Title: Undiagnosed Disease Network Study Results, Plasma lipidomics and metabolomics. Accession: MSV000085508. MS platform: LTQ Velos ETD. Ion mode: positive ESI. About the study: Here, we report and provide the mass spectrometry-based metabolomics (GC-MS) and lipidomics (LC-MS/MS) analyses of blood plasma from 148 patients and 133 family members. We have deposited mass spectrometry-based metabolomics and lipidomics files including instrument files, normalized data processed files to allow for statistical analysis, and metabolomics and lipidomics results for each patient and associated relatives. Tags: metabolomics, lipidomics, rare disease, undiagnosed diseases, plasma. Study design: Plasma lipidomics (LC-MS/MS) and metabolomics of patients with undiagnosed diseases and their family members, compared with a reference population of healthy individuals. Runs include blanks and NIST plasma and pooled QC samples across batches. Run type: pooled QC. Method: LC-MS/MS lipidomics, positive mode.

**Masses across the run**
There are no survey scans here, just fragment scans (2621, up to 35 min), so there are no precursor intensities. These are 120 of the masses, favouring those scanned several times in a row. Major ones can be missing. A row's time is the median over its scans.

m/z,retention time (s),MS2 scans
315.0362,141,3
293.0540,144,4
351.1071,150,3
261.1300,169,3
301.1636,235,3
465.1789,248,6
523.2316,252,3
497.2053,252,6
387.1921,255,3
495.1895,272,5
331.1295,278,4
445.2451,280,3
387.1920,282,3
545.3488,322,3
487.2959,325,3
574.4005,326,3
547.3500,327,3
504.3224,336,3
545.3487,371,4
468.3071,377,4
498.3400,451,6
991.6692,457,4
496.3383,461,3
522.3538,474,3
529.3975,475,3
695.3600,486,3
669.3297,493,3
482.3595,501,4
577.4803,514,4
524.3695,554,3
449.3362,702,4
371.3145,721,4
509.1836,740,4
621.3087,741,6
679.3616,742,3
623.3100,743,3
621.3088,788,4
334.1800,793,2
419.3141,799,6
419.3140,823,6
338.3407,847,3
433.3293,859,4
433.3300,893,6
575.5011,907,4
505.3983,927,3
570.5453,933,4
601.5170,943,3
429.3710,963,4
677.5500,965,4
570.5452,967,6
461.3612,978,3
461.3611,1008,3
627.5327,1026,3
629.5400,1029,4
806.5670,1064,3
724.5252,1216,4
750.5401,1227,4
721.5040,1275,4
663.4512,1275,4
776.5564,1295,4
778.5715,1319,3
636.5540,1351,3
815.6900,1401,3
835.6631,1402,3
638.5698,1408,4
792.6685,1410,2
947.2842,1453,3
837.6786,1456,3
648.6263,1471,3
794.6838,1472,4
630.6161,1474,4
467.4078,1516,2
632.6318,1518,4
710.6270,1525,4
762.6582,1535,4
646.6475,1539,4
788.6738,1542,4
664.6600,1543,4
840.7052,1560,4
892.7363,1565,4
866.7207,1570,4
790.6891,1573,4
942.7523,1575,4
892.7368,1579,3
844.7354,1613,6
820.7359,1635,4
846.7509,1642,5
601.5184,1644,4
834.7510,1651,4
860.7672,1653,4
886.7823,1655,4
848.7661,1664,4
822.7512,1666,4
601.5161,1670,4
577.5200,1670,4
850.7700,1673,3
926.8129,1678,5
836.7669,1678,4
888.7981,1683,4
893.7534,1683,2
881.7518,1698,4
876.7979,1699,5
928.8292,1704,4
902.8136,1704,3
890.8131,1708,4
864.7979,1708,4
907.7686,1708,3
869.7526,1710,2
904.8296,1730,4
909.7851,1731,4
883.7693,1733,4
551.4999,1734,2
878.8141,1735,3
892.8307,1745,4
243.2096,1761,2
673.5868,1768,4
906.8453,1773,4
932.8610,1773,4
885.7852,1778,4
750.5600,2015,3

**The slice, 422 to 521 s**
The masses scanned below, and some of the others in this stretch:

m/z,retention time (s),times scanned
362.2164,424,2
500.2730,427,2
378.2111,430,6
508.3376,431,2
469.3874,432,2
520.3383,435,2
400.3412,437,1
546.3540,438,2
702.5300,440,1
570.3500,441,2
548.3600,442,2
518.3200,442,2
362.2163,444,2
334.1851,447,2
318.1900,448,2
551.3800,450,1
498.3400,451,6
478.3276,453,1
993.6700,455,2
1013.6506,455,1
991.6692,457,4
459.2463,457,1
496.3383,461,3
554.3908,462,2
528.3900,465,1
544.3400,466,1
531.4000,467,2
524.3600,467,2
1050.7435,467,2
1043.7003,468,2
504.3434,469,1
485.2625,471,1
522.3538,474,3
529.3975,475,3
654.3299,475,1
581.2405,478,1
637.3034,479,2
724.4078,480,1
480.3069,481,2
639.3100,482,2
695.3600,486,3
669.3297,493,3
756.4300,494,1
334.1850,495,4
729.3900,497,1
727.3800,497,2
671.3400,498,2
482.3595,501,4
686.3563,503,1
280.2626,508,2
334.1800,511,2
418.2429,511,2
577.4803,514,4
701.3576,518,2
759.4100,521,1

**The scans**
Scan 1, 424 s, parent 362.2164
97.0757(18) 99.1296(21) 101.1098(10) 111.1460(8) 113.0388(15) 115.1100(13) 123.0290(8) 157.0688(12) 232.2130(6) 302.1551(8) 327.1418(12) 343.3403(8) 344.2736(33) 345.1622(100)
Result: Composition C17H32NO7+; not identified further. This scan alone may not settle the call. Much of the strong signal is not assigned to this ion.

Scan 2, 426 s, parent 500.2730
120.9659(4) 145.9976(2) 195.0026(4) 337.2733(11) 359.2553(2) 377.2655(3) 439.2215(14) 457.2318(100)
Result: Tentatively the lipid LPE 18:2 (C23H44NO7P, [M+Na]+).
Fragment ions: 337.2733: C21H37O3+; 439.2215: C21H37NaO6P+ (loss of C2H7NO); 457.2318: C21H39NaO7P+ (loss of C2H5N)

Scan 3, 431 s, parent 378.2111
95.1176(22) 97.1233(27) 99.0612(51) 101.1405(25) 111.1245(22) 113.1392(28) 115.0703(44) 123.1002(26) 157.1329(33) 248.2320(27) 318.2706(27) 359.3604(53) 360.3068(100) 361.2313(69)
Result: Low-mass fragments fit 157.1329 C8H17N2O+.

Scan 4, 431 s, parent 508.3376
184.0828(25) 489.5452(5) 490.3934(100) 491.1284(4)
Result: Composition C25H51NO7P+; not identified further. This scan alone may not settle the call. Much of the strong signal is not assigned to this ion.

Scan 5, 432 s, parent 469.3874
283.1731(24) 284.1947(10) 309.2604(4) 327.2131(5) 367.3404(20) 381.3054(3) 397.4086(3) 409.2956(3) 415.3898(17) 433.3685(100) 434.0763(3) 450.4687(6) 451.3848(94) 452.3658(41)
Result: Ion formula probably C28H53O5+. This scan alone may not settle the call.

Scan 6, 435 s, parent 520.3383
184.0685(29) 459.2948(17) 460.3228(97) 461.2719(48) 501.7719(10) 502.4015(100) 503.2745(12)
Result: Composition C26H51NO7P+; not identified further. This scan alone may not settle the call. Much of the strong signal is not assigned to this ion.

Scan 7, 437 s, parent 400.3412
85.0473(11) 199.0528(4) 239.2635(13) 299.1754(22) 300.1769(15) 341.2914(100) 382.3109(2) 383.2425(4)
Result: Composition C23H46NO4+; not identified further. This scan alone may not settle the call.

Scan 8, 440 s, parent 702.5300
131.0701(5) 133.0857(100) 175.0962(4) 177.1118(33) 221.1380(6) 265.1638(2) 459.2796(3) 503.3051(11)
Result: C35H76NO12+; most likely C35H72O12 as [M+NH4]+. No structure assigned. Class: Organooxygen compounds.
Fragment ions: 131.0701: C6H11O3+; 133.0857: C6H13O3+; 177.1118: C8H17O4+; 221.1380: C10H21O5+; 503.3051: C22H47O12+
Structure candidates for C35H72O12 [M+NH4]+, most likely first: CCCCCCCCCCCCCOCCOCCOCCOCCOCCOCCOCCOCCOCCOCCOCCO (26%); CC(C)CCCCCCCCCCOCCOCCOCCOCCOCCOCCOCCOCCOCCOCCOCCO (11%); other (63%)

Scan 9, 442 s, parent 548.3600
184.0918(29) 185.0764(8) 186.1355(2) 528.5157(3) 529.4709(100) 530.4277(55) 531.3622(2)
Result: Composition C28H53NO7P+; not identified further. What was isolated is the M+2 isotope of that ion.

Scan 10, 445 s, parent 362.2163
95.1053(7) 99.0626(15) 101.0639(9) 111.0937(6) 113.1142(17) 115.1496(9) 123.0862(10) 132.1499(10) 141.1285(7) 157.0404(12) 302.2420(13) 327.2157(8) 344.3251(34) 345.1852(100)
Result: Composition C17H32NO7+; not identified further. This scan alone may not settle the call.

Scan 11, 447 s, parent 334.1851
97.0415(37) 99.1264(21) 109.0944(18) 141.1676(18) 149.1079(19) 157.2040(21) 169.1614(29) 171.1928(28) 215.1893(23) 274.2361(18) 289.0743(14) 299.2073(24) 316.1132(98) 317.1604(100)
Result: Composition C15H28NO7+; not identified further. This scan alone may not settle the call.

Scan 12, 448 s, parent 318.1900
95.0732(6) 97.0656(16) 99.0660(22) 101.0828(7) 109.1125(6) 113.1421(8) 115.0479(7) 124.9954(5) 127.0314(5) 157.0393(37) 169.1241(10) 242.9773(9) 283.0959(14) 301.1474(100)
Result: Composition C15H28NO6+; not identified further. This scan alone may not settle the call. Much of the strong signal is not assigned to this ion.

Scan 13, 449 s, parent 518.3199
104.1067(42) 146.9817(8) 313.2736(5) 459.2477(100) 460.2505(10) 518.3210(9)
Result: Probably LPC 16:0, C24H50NO7P, as [M+Na]+.
Fragment ions: 104.1067: C5H14NO+; 146.9817: C2H5NaO4P+; 313.2736: C19H37O3+; 459.2477: C21H41NaO7P+ (loss of C3H9N); 518.3210: C24H50NNaO7P+ (precursor)

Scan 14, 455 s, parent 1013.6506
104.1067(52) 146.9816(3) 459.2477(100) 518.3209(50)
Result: Composition C48H100N2NaO14P2+; not identified further. Class: Glycerophospholipids.
Fragment ions: 104.1067: C5H14NO+

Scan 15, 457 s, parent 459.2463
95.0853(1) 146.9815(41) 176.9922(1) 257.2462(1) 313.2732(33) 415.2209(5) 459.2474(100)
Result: [M+Na]+ of C21H41O7P; a weak lead is C=COP(=O)(O)OCC(O)COC(=O)CCCCCCCCCCCCCCC or something close to it. Class: Glycerophospholipids.
Fragment ions: 146.9815: C2H5NaO4P+; 313.2732: C19H37O3+; 415.2209: C19H37NaO6P+ (loss of C2H4O); 459.2474: C21H41NaO7P+ (precursor)
Structure candidates for C21H41O7P [M+Na]+, most likely first: C=COP(=O)(O)OCC(O)COC(=O)CCCCCCCCCCCCCCC (25%); CCCCCCCCCCCCCCCC(=O)OCC(O)COP1(=O)OCCO1 (in silico) (10%); other (65%)

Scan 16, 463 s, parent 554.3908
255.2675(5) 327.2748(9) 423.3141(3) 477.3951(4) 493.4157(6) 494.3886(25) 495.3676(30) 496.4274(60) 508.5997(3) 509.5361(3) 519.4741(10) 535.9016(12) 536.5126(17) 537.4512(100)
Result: Ion formula probably C26H57N3O7P+. This scan alone may not settle the call.

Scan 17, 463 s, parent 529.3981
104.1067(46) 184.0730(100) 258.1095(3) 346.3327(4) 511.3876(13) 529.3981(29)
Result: Mass differences fit H2O to 511.3876. Formula candidates: C32H53N2O4+, score 0.82; C25H58N2O7P+, score 0.15. If right, neutral C32H52N2O4, [M+H]+. If C32H53N2O4+: fragment formulas: 511.3876 C32H51N2O3+, 104.1067 C5H14NO+.

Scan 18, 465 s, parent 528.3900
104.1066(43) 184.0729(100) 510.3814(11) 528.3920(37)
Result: Mass differences fit H2O to 510.3814. Low-mass fragments fit 104.1066 C5H14NO+. Often a marker: 104.1066 (choline); isomers are possible. Formula candidates: C28H55N3O4P+, score 0.11.

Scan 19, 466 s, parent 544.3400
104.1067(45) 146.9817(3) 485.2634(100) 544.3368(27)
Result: Probably LPC 20:4, C28H50NO7P, as [M+H]+.
Fragment ions: 104.1067: C5H14NO+; 485.2634: C25H42O7P+ (loss of C3H9N); 544.3368: C28H51NO7P+ (precursor)

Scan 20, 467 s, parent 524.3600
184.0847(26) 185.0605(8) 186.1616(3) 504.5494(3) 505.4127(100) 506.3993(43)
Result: Ion formula probably C26H53NO7P+. What was isolated is the M+2 isotope of that ion.

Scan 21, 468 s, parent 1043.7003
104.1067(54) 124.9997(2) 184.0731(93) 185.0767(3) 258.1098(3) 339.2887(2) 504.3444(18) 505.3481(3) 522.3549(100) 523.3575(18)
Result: Composition C52H105N2O14P2+; not identified further. Class: Glycerophospholipids.
Fragment ions: 104.1067: C5H14NO+; 184.0731: C5H15NO4P+

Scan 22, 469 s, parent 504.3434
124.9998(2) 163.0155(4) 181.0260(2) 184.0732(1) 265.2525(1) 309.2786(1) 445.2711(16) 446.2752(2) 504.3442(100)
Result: Composition C26H51NO6P+; not identified further.
Fragment ions: 124.9998: C2H6O4P+; 163.0155: C5H8O4P+; 181.0260: C5H10O5P+; 184.0732: C5H15NO4P+; 445.2711: C23H42O6P+ (loss of C3H9N); 504.3442: C26H51NO6P+ (precursor)

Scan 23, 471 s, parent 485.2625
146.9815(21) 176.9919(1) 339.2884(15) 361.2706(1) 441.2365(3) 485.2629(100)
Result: C23H43NaO7P+; most likely C23H43O7P as [M+Na]+. No structure assigned. Class: Glycerophospholipids.
Fragment ions: 146.9815: C2H5NaO4P+; 339.2884: C21H39O3+; 361.2706: C21H38NaO3+; 441.2365: C21H39NaO6P+ (loss of C2H4O); 485.2629: C23H43NaO7P+ (precursor)
Structure candidates for C23H43O7P [M+Na]+, most likely first: CCCCCCCCC=CCCCCCCCC(=O)OCC(O)COP1(=O)OCCO1 (in silico) (17%); C=COP(=O)(O)OCC(O)COC(=O)CCCCCCCC=CCCCCCCCC (in silico) (3%); other (80%)

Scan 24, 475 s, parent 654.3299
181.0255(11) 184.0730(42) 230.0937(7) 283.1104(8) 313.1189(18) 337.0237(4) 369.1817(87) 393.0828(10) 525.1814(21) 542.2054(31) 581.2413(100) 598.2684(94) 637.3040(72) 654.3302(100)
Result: Ion formula probably C33H54NO8P2+. This scan alone may not settle the call.
Fragment ions: 181.0255: C5H10O5P+; 184.0730: C5H15NO4P+; 230.0937: C10H17NO3P+; 283.1104: C21H15O+; 313.1189: C15H22O5P+; 369.1817: C19H30O5P+; 542.2054: C25H38NO8P2+; 581.2413: C29H43O8P2+ (loss of C4H11N); 598.2684: C29H46NO8P2+ (loss of C4H8); 637.3040: C33H51O8P2+ (loss of NH3); 654.3302: C33H54NO8P2+ (precursor)

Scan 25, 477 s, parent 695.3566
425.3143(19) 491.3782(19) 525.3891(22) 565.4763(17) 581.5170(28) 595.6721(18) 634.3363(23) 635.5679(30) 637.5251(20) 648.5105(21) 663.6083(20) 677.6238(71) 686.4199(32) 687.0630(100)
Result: Ion formula probably C35H57N2O8P2+. This ion alone may not settle the call.

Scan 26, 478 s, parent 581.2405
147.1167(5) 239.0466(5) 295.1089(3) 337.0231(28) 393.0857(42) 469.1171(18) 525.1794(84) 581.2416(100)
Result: Mass differences fit C4H8 to 525.1794. Low-mass fragments fit 147.1167 C11H15+. Formula candidates: C29H43O8P2+, score 0.20; C23H42NaO15+, score 0.08.

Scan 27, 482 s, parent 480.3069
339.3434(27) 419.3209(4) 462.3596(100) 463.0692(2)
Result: Composition C23H47NO7P+; not identified further. This scan alone may not settle the call. Much of the strong signal is not assigned to this ion.

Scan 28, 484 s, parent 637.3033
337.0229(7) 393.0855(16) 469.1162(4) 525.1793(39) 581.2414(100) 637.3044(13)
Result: Ion formula probably C33H51O8P2+. This ion alone may not settle the call.
Fragment ions: 337.0229: C11H15O8P2+; 393.0855: C15H23O8P2+; 469.1162: C21H27O8P2+; 525.1793: C25H35O8P2+; 581.2414: C29H43O8P2+ (loss of C4H8); 637.3044: C33H51O8P2+ (precursor)

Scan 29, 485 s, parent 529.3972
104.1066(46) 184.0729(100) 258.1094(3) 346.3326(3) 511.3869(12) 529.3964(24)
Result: Mass differences fit H2O to 511.3869. Formula candidates: C32H53N2O4+, score 0.65; C25H58N2O7P+, score 0.31. If right, neutral C32H52N2O4, [M+H]+. If C32H53N2O4+: assigned ions: 511.3869 C32H51N2O3+, 104.1066 C5H14NO+.

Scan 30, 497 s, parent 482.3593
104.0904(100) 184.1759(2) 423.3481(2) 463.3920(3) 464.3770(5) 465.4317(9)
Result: Composition C24H53NO6P+; not identified further. This scan alone may not settle the call.

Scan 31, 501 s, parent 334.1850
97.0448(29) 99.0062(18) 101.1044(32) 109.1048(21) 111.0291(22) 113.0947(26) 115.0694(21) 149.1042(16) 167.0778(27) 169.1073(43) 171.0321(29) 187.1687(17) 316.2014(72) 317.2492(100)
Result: Low-mass fragments fit 169.1073 C7H13N4O+.

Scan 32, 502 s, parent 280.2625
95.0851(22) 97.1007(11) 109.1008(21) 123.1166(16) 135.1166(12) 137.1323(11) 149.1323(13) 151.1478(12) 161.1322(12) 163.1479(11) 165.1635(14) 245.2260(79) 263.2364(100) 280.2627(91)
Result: Probably FA 18:2 amide, C18H33NO, as [M+H]+.
Fragment ions: 95.0851: C7H11+; 97.1007: C7H13+; 109.1008: C8H13+; 123.1166: C9H15+; 135.1166: C10H15+; 137.1323: C10H17+; 149.1323: C11H17+; 151.1478: C11H19+; 163.1479: C12H19+; 165.1635: C12H21+; 245.2260: C18H29+ (loss of H2O + NH3); 263.2364: C18H31O+ (loss of NH3); 280.2627: C18H34NO+ (precursor)

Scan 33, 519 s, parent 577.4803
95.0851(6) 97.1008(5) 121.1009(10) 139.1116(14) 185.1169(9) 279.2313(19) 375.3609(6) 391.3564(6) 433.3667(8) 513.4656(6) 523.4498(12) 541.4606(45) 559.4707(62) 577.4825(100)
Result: Composition C36H65O5+; not identified further.
Fragment ions: 95.0851: C7H11+; 97.1008: C7H13+; 121.1009: C9H13+; 139.1116: C9H15O+; 185.1169: C10H17O3+; 279.2313: C18H31O2+; 375.3609: C26H47O+; 391.3564: C26H47O2+; 433.3667: C28H49O3+; 513.4656: C35H61O2+ (loss of CH2O2 + H2O); 523.4498: C36H59O2+ (loss of 3 H2O); 541.4606: C36H61O3+ (loss of 2 H2O); 559.4707: C36H63O4+ (loss of H2O); 577.4825: C36H65O5+ (precursor)

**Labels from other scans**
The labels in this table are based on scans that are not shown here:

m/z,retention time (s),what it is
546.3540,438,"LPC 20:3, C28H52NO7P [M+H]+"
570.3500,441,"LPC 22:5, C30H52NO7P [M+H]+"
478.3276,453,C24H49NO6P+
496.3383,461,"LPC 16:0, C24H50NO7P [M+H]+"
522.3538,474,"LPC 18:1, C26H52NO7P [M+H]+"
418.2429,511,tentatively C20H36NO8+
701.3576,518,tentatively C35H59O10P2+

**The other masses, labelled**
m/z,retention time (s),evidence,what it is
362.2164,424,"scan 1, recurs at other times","probably C17H32NO7+ (the spectrum may be mixed) (perhaps background, or a peak's tail)"
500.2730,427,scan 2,"tentatively LPE 18:2, C23H44NO7P [M+Na]+"
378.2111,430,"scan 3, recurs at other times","not assigned (perhaps background, or a peak's tail)"
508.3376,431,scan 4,probably C25H51NO7P+ (the spectrum may be mixed)
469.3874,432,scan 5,tentatively C28H53O5+
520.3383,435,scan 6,probably C26H51NO7P+ (the spectrum may be mixed)
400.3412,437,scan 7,probably C23H46NO4+
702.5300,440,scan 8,probably C35H72O12 [M+NH4]+
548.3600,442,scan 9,perhaps an isotope peak of C28H53NO7P+
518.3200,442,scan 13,"likely LPC 16:0, C24H50NO7P [M+Na]+"
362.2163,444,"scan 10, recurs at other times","probably C17H32NO7+ (perhaps background, or a peak's tail)"
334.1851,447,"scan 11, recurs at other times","probably C15H28NO7+ (perhaps background, or a peak's tail)"
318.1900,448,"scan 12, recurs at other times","probably C15H28NO6+ (the spectrum may be mixed) (perhaps background, or a peak's tail)"
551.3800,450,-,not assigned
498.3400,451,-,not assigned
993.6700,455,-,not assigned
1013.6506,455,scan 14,C48H100N2NaO14P2+
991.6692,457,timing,probably [2M+H]+ of the molecule that gives 496.3383 (LPC 16:0)
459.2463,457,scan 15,"tentatively C=COP(=O)(O)OCC(O)COC(=O)CCCCCCCCCCCCCCC or an isomer, C21H41O7P [M+Na]+"
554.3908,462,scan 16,tentatively C26H57N3O7P+
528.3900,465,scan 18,not assigned
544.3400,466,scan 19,"likely LPC 20:4, C28H50NO7P [M+H]+"
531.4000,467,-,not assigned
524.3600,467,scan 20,perhaps an isotope peak of C26H53NO7P+
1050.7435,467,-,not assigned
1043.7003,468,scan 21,C52H105N2O14P2+
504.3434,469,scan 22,C26H51NO6P+
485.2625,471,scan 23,probably C23H43O7P [M+Na]+
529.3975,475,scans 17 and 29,not assigned
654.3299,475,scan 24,tentatively C33H54NO8P2+
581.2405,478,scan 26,not assigned
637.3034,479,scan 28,tentatively C33H51O8P2+
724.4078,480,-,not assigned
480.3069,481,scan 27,probably C23H47NO7P+ (the spectrum may be mixed)
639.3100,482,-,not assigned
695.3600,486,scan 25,tentatively C35H57N2O8P2+
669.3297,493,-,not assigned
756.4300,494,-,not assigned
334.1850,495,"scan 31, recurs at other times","not assigned (perhaps background, or a peak's tail)"
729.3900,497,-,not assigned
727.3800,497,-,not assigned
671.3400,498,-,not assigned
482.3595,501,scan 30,probably C24H53NO6P+
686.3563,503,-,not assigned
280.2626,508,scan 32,"likely FA 18:2 amide, C18H33NO [M+H]+"
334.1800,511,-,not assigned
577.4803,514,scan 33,C36H65O5+
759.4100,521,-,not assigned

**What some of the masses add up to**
- At 461 s, 2 masses probably come from one molecule, LPC 16:0 (C24H50NO7P): 496.3383 [M+H]+ and 991.6692 [2M+H]+.